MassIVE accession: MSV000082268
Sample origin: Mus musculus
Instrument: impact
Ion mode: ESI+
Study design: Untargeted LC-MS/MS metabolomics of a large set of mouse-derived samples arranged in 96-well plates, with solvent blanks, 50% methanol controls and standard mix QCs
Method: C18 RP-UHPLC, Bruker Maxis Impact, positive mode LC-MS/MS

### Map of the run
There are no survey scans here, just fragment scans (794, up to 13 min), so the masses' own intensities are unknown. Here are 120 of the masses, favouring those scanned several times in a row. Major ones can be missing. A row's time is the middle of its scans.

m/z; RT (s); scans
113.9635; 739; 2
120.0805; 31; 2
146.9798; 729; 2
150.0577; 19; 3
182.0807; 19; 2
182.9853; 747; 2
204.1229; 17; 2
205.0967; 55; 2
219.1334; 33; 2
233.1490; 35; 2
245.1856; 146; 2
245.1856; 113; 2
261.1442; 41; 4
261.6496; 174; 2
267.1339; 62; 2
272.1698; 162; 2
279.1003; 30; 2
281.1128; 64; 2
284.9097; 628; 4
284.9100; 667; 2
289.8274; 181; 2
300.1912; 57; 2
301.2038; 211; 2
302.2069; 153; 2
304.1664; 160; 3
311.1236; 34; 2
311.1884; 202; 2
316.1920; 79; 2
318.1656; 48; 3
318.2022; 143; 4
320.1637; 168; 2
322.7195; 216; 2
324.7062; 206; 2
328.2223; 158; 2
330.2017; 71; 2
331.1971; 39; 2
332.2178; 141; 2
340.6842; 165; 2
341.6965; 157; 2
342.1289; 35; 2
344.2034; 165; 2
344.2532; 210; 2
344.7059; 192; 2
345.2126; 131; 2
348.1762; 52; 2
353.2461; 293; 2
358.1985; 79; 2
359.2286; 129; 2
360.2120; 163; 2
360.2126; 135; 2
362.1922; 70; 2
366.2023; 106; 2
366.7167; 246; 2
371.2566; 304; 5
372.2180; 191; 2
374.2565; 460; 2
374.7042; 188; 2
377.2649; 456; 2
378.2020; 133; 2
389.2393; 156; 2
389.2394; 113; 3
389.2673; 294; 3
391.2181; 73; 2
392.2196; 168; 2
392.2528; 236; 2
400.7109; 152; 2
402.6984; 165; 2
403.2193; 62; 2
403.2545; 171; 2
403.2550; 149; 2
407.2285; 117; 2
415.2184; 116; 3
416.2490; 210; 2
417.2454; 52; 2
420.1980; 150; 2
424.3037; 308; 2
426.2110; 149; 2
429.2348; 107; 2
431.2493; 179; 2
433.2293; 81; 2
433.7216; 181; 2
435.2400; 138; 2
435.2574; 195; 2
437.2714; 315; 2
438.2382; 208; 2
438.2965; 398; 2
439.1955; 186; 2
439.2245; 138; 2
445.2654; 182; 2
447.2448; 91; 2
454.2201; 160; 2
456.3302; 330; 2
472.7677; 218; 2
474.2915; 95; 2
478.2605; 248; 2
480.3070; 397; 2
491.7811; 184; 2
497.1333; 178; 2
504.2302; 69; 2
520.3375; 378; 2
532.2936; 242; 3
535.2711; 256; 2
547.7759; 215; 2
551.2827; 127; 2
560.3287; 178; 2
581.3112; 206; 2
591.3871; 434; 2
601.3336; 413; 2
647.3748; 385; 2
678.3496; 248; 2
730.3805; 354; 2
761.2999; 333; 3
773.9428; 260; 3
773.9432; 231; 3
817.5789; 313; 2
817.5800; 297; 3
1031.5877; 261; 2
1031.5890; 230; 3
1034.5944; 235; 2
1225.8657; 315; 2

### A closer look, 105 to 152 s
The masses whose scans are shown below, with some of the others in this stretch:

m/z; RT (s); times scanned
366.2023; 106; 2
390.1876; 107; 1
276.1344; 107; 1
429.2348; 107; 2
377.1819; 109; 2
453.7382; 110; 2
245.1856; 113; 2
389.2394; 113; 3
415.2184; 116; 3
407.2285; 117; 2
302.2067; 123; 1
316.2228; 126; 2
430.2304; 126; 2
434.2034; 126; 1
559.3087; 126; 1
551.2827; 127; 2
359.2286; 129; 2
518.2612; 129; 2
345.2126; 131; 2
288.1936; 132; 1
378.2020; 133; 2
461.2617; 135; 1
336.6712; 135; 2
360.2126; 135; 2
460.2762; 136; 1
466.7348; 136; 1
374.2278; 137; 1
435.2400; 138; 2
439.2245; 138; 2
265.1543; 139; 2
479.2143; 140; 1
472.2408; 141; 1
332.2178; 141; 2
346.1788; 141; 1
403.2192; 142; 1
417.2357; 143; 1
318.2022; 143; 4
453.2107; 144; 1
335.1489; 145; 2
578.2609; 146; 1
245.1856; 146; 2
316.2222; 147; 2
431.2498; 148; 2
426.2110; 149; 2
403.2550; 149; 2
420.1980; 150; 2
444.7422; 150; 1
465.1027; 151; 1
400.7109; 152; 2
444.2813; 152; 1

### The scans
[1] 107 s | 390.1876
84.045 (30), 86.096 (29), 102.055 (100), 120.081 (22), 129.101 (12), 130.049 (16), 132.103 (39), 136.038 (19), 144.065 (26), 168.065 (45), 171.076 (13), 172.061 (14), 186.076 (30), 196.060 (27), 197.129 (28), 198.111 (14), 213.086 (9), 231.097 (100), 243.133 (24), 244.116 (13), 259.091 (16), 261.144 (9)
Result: Ion C16H28N3O8+, likely [M+H]+ of C16H27N3O8; structure open. Confidence 0.73.
Peaks:
86.096 C5H12N+
102.055 C4H8NO2+
130.049 C5H8NO3+
136.038 C7H6NO2+
144.065 C6H10NO3+
168.065 C8H10NO3+
171.076 C7H11N2O3+
172.061 C10H8N2O+•
196.060 C9H10NO4+
198.111 C10H16NO3+
213.086 C9H13N2O4+
231.097 C9H15N2O5+
243.133 C11H19N2O4+
244.116 C11H18NO5+
259.091 C10H15N2O6+

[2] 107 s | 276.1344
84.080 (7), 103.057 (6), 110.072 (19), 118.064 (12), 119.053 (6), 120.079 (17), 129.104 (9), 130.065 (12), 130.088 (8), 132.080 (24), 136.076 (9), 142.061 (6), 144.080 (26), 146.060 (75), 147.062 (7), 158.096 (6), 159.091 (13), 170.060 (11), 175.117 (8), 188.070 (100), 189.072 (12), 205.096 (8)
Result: Tentatively Alanyl-tryptophan, CC(N)C(=O)NC(Cc1c[nH]c2ccccc12)C(=O)O or a related isomer (C14H17N3O3, [M+H]+). Confidence 0.69. Class: Carboxylic acids and derivatives.
Peaks:
84.080 C5H10N+
118.064 C8H8N+
130.065 C9H8N+
132.080 C9H10N+
136.076 C8H10NO+
144.080 C10H10N+
146.060 C9H8NO+
158.096 C11H12N+
159.091 C10H11N2+
170.060 C11H8NO+
188.070 C11H10NO2+
205.096 C11H13N2O2+

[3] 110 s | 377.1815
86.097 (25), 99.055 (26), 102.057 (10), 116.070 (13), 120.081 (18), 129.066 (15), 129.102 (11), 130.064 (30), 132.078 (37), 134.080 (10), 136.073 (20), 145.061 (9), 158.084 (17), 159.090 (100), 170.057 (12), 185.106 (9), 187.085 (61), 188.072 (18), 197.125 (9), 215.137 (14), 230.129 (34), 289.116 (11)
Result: Small ions: 159.090 C10H11N2+, 134.080 C5H12NO3+, 130.064 C9H8N+, 116.070 C5H10NO2+, 99.055 C4H7N2O+. Possible markers: 159.090 (tryptophan immonium), 130.064 (indole methylene). No confident formula. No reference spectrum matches.

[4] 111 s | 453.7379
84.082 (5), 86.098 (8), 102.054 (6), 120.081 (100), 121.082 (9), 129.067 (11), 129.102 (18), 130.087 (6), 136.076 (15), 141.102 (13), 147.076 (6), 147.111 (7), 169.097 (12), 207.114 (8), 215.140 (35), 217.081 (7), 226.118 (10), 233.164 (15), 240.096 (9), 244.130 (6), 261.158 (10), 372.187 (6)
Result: Small ions: 147.076 C5H11N2O3+, 141.102 C7H13N2O+, 102.054 C4H8NO2+. No confident formula. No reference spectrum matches.

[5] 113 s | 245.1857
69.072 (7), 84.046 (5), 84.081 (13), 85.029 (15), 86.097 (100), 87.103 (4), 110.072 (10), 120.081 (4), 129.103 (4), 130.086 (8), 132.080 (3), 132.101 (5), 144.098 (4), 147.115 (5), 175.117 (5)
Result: Ion C12H25N2O3+, likely [M+H]+ of C12H24N2O3; structure open. A better scan would help confirm this. Confidence 0.71.
Peaks:
85.029 C4H5O2+
86.097 C5H12N+
130.086 C6H12NO2+
132.101 C6H14NO2+

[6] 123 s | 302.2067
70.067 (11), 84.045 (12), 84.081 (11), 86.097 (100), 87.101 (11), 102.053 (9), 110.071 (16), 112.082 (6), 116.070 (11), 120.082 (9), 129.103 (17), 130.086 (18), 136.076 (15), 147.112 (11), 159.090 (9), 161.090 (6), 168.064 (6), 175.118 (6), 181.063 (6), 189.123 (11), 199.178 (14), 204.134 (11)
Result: Composition C14H28N3O4+; not identified further. A better scan would help confirm this.

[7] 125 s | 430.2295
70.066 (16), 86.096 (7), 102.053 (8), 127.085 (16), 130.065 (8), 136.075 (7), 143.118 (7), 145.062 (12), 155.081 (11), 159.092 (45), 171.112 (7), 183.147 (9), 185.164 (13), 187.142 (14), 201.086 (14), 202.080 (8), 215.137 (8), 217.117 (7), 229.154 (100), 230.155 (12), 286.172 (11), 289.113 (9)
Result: Small ions: 171.112 C8H15N2O2+, 155.081 C7H11N2O2+, 130.065 C9H8N+, 86.096 C5H12N+. No confident formula. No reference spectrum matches.

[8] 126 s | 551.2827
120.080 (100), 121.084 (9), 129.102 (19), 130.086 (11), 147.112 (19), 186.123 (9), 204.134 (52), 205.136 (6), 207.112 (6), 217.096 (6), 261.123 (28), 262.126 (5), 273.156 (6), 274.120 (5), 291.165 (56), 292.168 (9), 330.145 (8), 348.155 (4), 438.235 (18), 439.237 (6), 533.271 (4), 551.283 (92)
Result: Small ions: 130.086 C6H12NO2+. No confident formula. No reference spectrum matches.

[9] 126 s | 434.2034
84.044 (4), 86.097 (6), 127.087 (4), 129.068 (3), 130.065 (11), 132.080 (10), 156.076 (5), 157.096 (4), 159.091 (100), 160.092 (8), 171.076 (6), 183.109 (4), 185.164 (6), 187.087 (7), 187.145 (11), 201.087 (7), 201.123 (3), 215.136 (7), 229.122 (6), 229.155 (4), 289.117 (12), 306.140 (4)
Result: Small ions: 159.091 C10H11N2+, 132.080 C9H10N+, 130.065 C9H8N+, 86.097 C5H12N+. Possible markers: 159.091 (tryptophan immonium). Formula candidates: C23H29N3NaO4+ 0.09. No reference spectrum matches.

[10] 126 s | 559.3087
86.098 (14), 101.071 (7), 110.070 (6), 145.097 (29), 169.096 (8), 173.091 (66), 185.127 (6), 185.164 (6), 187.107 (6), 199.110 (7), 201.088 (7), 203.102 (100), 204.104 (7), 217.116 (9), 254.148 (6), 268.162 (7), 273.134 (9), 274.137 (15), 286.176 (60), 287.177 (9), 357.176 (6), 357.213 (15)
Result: Ion C24H43N6O9+, likely [M+H]+ of C24H42N6O9; structure open. Confidence 0.85.
Peaks:
101.071 C4H9N2O+
110.070 C5H8N3+
145.097 C6H13N2O2+
169.096 C8H13N2O2+
173.091 C7H13N2O3+
185.127 C9H17N2O2+
185.164 C10H21N2O+
187.107 C8H15N2O3+
199.110 C14H15O+
201.088 C9H9N6+
217.116 C9H17N2O4+
254.148 C12H20N3O3+
273.134 C14H17N4O2+
274.137 C9H18N6O4+•
357.176 C15H25N4O6+
357.213 C18H31NO6+•

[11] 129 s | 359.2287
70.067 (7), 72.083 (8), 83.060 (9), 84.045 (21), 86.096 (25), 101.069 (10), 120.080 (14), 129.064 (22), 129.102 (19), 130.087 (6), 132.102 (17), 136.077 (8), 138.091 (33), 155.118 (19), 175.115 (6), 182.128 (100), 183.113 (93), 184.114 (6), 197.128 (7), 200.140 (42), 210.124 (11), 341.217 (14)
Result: Tentatively Gln-Val-Leu, CC(C)CC(NC(=O)C(NC(=O)C(N)CCC(N)=O)C(C)C)C(=O)O or a related isomer (C16H30N4O5, [M+H]+). Confidence 0.52.
Peaks:
83.060 C4H7N2+
84.045 C4H6NO+
86.096 C5H12N+
129.064 C5H9N2O2+
138.091 C8H12NO+
182.128 C9H16N3O+
197.128 C10H17N2O2+
210.124 C12H18O3+•
341.217 C16H29N4O4+
Structure candidates for C16H30N4O5 [M+H]+, most likely first:
0.37 Gln-Val-Leu, CC(C)CC(NC(=O)C(NC(=O)C(N)CCC(N)=O)C(C)C)C(=O)O
0.11 Gln-Val-Ile, CCC(C)C(NC(=O)C(NC(=O)C(N)CCC(N)=O)C(C)C)C(=O)O
0.52 not listed

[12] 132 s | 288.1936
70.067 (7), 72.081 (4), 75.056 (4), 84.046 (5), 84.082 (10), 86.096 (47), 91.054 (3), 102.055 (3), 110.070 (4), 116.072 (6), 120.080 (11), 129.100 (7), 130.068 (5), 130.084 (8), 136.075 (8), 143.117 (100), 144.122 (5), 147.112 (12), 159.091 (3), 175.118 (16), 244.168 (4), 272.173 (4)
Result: Small ions: 136.075 C8H10NO+, 86.096 C5H12N+. Possible markers: 86.096 (leucine or isoleucine immonium). No confident formula. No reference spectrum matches.

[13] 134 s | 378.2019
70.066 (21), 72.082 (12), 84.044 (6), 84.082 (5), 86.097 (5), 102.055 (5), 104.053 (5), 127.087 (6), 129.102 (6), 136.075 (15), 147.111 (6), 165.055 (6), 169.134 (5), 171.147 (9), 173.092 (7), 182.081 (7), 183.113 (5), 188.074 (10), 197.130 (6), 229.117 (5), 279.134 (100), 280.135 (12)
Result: Ion C19H28N3O5+, likely [M+H]+ of C19H27N3O5; structure open. A better scan would help confirm this. Confidence 0.87.
Peaks:
84.044 C4H6NO+
102.055 C4H8NO2+
136.075 C8H10NO+
229.117 C10H17N2O4+
279.134 C17H17N3O+•
Structure candidates for C19H27N3O5 [M+H]+, most likely first:
0.38 Val-Pro-Tyr, CC(C)C(N)C(=O)N1CCCC1C(=O)NC(Cc1ccc(O)cc1)C(=O)O
0.06 Val-Tyr-Pro, CC(C)C(N)C(=O)NC(Cc1ccc(O)cc1)C(=O)N1CCCC1C(=O)O
0.03 Pro-Val-Tyr, CC(C)C(NC(=O)C1CCCN1)C(=O)NC(Cc1ccc(O)cc1)C(=O)O
0.03 Pro-Tyr-Val, CC(C)C(NC(=O)C(Cc1ccc(O)cc1)NC(=O)C1CCCN1)C(=O)O
0.50 not listed

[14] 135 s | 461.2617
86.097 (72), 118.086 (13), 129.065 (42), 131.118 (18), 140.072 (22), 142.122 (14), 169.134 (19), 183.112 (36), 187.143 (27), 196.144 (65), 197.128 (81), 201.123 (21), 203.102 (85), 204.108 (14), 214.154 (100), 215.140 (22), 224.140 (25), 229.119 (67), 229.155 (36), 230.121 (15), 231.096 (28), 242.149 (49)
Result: Tentative composition C20H37N4O8+. Confidence 0.69.
Peaks:
86.097 C5H12N+
118.086 C5H12NO2+
129.065 C5H9N2O2+
142.122 C8H16NO+
183.112 C9H15N2O2+
187.143 C9H19N2O2+
196.144 C10H18N3O+
197.128 C10H17N2O2+
201.123 C9H17N2O3+
203.102 C8H15N2O4+
214.154 C10H20N3O2+
215.140 C13H17N3+•
224.140 C13H20O3+•
229.119 C13H15N3O+•
229.155 C14H19N3+•
231.096 C9H15N2O5+
242.149 C11H20N3O3+
Structure candidates for C20H36N4O8 [M+H]+, most likely first:
0.11 CC(C)CC(N)C(=O)NC(C(=O)NC(CCC(=O)O)C(=O)NC(C(=O)O)C(C)C)C(C)O (in silico)
0.03 CCC(C)C(N)C(=O)NC(C(=O)NC(CCC(=O)O)C(=O)NC(C(=O)O)C(C)C)C(C)O (in silico)
0.86 not listed

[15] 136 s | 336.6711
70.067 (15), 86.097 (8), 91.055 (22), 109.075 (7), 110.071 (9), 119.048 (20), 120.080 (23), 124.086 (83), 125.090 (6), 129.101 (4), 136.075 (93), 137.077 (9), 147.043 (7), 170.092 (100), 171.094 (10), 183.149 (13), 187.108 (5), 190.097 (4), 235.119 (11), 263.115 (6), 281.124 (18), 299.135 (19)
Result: Small ions: 136.075 C8H10NO+, 124.086 C6H10N3+, 109.075 C6H9N2+, 86.097 C5H12N+. Possible markers: 136.075 (tyrosine immonium). No confident formula. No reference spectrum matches.

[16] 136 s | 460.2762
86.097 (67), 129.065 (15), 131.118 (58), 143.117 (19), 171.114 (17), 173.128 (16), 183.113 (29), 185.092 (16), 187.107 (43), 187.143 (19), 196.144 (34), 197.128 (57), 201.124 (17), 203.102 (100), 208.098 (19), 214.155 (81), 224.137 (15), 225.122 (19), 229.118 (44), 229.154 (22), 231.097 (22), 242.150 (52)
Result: Tentative composition C20H38N5O7+. Confidence 0.69.
Peaks:
86.097 C5H12N+
129.065 C5H9N2O2+
131.118 C6H15N2O+
143.117 C7H15N2O+
173.128 C8H17N2O2+
185.092 C8H13N2O3+
187.107 C8H15N2O3+
187.143 C9H19N2O2+
196.144 C10H18N3O+
197.128 C10H17N2O2+
203.102 C8H15N2O4+
208.098 C14H12N2+•
224.137 C11H18N3O2+
225.122 C11H17N2O3+
229.154 C11H21N2O3+
231.097 C9H15N2O5+

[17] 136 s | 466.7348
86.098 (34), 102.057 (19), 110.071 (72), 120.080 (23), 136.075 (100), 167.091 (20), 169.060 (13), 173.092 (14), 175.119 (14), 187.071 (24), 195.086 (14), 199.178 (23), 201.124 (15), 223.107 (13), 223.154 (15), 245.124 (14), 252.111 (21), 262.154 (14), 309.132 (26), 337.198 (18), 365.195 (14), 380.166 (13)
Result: Small ions: 169.060 C7H9N2O3+, 136.075 C8H10NO+, 110.071 C5H8N3+. Possible markers: 136.075 (tyrosine immonium), 110.071 (histidine immonium). No confident formula. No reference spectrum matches.

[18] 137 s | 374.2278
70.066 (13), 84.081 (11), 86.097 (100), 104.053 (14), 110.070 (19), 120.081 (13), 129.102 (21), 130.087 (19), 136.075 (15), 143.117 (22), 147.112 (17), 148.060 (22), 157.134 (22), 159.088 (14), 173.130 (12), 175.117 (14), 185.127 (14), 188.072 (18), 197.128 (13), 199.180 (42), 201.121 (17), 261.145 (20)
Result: Ion C17H32N3O6+, likely [M+H]+ of C17H31N3O6; structure open. A better scan would help confirm this. Confidence 0.73.
Peaks:
84.081 C5H10N+
110.070 C5H8N3+
136.075 C8H10NO+
143.117 C7H15N2O+
148.060 C5H10NO4+
185.127 C9H17N2O2+
197.128 C10H17N2O2+
199.180 C11H23N2O+
261.145 C14H19N3O2+•

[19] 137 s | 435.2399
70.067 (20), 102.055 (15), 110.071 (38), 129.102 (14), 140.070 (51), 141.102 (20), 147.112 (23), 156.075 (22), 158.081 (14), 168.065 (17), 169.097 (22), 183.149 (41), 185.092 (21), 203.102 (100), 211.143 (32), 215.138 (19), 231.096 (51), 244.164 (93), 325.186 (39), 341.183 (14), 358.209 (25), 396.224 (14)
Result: Likely magnesium adduct ion: MgC15H38N3O8Na+. Confidence 0.59.

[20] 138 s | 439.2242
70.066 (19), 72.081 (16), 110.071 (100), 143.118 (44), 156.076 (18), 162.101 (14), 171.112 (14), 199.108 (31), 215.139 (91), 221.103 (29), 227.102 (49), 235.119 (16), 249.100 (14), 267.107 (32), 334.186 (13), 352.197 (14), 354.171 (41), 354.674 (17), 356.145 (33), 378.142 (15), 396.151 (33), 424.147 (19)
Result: Small ions: 162.101 C9H12N3+, 156.076 C6H10N3O2+, 143.118 C7H15N2O+. No confident formula. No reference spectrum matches.

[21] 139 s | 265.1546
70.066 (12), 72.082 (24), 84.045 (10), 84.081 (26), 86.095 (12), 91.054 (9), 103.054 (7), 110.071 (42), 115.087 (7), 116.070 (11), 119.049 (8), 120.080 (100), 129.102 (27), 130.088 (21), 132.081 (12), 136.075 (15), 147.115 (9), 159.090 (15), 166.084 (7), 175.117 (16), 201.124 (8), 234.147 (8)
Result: Tentatively Phenamide, CC(C)(N)CC(=O)NC(Cc1ccccc1)C(=O)O or a related isomer (C14H20N2O3, [M+H]+). A better scan would help confirm this. Confidence 0.50.
Peaks:
84.081 C5H10N+
86.095 C5H12N+
91.054 C7H7+
103.054 C8H7+
115.087 C5H11N2O+
116.070 C5H10NO2+
119.049 C8H7O+
132.081 C9H10N+
136.075 C8H10NO+
159.090 C10H11N2+

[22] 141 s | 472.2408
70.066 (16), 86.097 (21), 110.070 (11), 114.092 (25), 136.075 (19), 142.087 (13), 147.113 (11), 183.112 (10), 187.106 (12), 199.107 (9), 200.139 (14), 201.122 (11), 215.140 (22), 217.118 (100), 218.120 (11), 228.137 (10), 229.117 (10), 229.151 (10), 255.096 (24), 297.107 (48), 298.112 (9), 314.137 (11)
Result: Ion C20H34N5O8+, likely [M+H]+ of C20H33N5O8; structure open. Confidence 0.77.
Peaks:
70.066 C4H8N+
110.070 C5H8N3+
136.075 C8H10NO+
183.112 C9H15N2O2+
187.106 C8H15N2O3+
199.107 C9H15N2O3+
200.139 C9H18N3O2+
201.122 C9H17N2O3+
215.140 C13H17N3+•
217.118 C9H17N2O4+
228.137 C15H18NO+
229.117 C10H17N2O4+
255.096 C11H15N2O5+
297.107 C13H17N2O6+
314.137 C18H20NO4+
Structure candidates for C20H33N5O8 [M+H]+, most likely first:
0.17 CC(=O)NC(C(=O)NC(CC(N)=O)C(=O)N1CCCC1C(=O)NC(C(=O)O)C(C)O)C(C)C (in silico)
0.83 not listed

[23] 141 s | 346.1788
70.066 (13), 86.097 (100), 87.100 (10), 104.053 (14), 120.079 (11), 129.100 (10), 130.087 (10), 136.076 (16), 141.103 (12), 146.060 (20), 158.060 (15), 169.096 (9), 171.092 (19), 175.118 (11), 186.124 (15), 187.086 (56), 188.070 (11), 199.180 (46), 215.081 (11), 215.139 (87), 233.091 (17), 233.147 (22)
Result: Small ions: 169.096 C8H13N2O2+, 136.076 C8H10NO+. Possible markers: 136.076 (tyrosine immonium). No confident formula. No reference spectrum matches.

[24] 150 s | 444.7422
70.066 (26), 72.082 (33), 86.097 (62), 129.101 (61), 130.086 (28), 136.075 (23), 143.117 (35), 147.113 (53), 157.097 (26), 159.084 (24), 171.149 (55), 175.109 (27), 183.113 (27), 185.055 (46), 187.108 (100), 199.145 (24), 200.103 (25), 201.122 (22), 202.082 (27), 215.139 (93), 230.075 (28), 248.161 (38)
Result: Small ions: 171.149 C9H19N2O+, 157.097 C7H13N2O2+, 143.117 C7H15N2O+, 136.075 C8H10NO+, 130.086 C6H12NO2+, 86.097 C5H12N+. Possible markers: 136.075 (tyrosine immonium), 86.097 (leucine or isoleucine immonium). No confident formula. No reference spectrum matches.

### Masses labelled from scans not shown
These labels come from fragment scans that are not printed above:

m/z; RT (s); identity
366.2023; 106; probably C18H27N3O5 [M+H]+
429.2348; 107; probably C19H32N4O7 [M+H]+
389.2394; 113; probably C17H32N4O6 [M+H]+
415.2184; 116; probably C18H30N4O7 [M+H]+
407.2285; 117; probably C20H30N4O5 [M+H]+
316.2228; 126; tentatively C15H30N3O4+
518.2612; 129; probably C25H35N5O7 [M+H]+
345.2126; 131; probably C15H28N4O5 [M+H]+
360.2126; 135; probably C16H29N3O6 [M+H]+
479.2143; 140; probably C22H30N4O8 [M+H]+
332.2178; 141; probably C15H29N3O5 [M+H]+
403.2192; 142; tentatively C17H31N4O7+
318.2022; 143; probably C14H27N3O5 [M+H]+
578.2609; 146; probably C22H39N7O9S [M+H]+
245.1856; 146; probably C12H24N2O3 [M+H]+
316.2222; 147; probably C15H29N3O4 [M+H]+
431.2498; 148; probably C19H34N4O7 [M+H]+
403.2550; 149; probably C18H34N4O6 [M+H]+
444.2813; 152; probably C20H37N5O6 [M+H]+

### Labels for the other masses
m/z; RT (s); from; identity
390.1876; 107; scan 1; probably C16H27N3O8 [M+H]+
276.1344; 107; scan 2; tentatively Alanyl-tryptophan or an isomer, C14H17N3O3 [M+H]+
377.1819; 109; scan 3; unlabelled
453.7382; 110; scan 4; unlabelled
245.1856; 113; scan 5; probably C12H24N2O3 [M+H]+
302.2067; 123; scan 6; probably C14H28N3O4+
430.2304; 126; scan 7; unlabelled
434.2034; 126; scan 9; unlabelled
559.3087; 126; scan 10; probably C24H42N6O9 [M+H]+
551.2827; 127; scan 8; unlabelled
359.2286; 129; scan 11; tentatively Gln-Val-Leu or an isomer, C16H30N4O5 [M+H]+
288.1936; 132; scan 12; unlabelled
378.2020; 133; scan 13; probably C19H27N3O5 [M+H]+
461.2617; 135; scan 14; tentatively C20H37N4O8+
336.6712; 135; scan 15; unlabelled
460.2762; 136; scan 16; tentatively C20H38N5O7+
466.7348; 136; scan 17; unlabelled
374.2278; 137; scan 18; probably C17H31N3O6 [M+H]+
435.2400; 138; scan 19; probably a magnesium adduct ion
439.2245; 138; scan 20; unlabelled
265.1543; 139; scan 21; tentatively Phenamide or an isomer, C14H20N2O3 [M+H]+
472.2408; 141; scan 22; probably C20H33N5O8 [M+H]+
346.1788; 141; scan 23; unlabelled
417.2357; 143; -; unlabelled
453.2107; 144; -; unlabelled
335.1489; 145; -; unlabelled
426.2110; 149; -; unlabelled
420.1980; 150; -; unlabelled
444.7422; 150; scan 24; unlabelled
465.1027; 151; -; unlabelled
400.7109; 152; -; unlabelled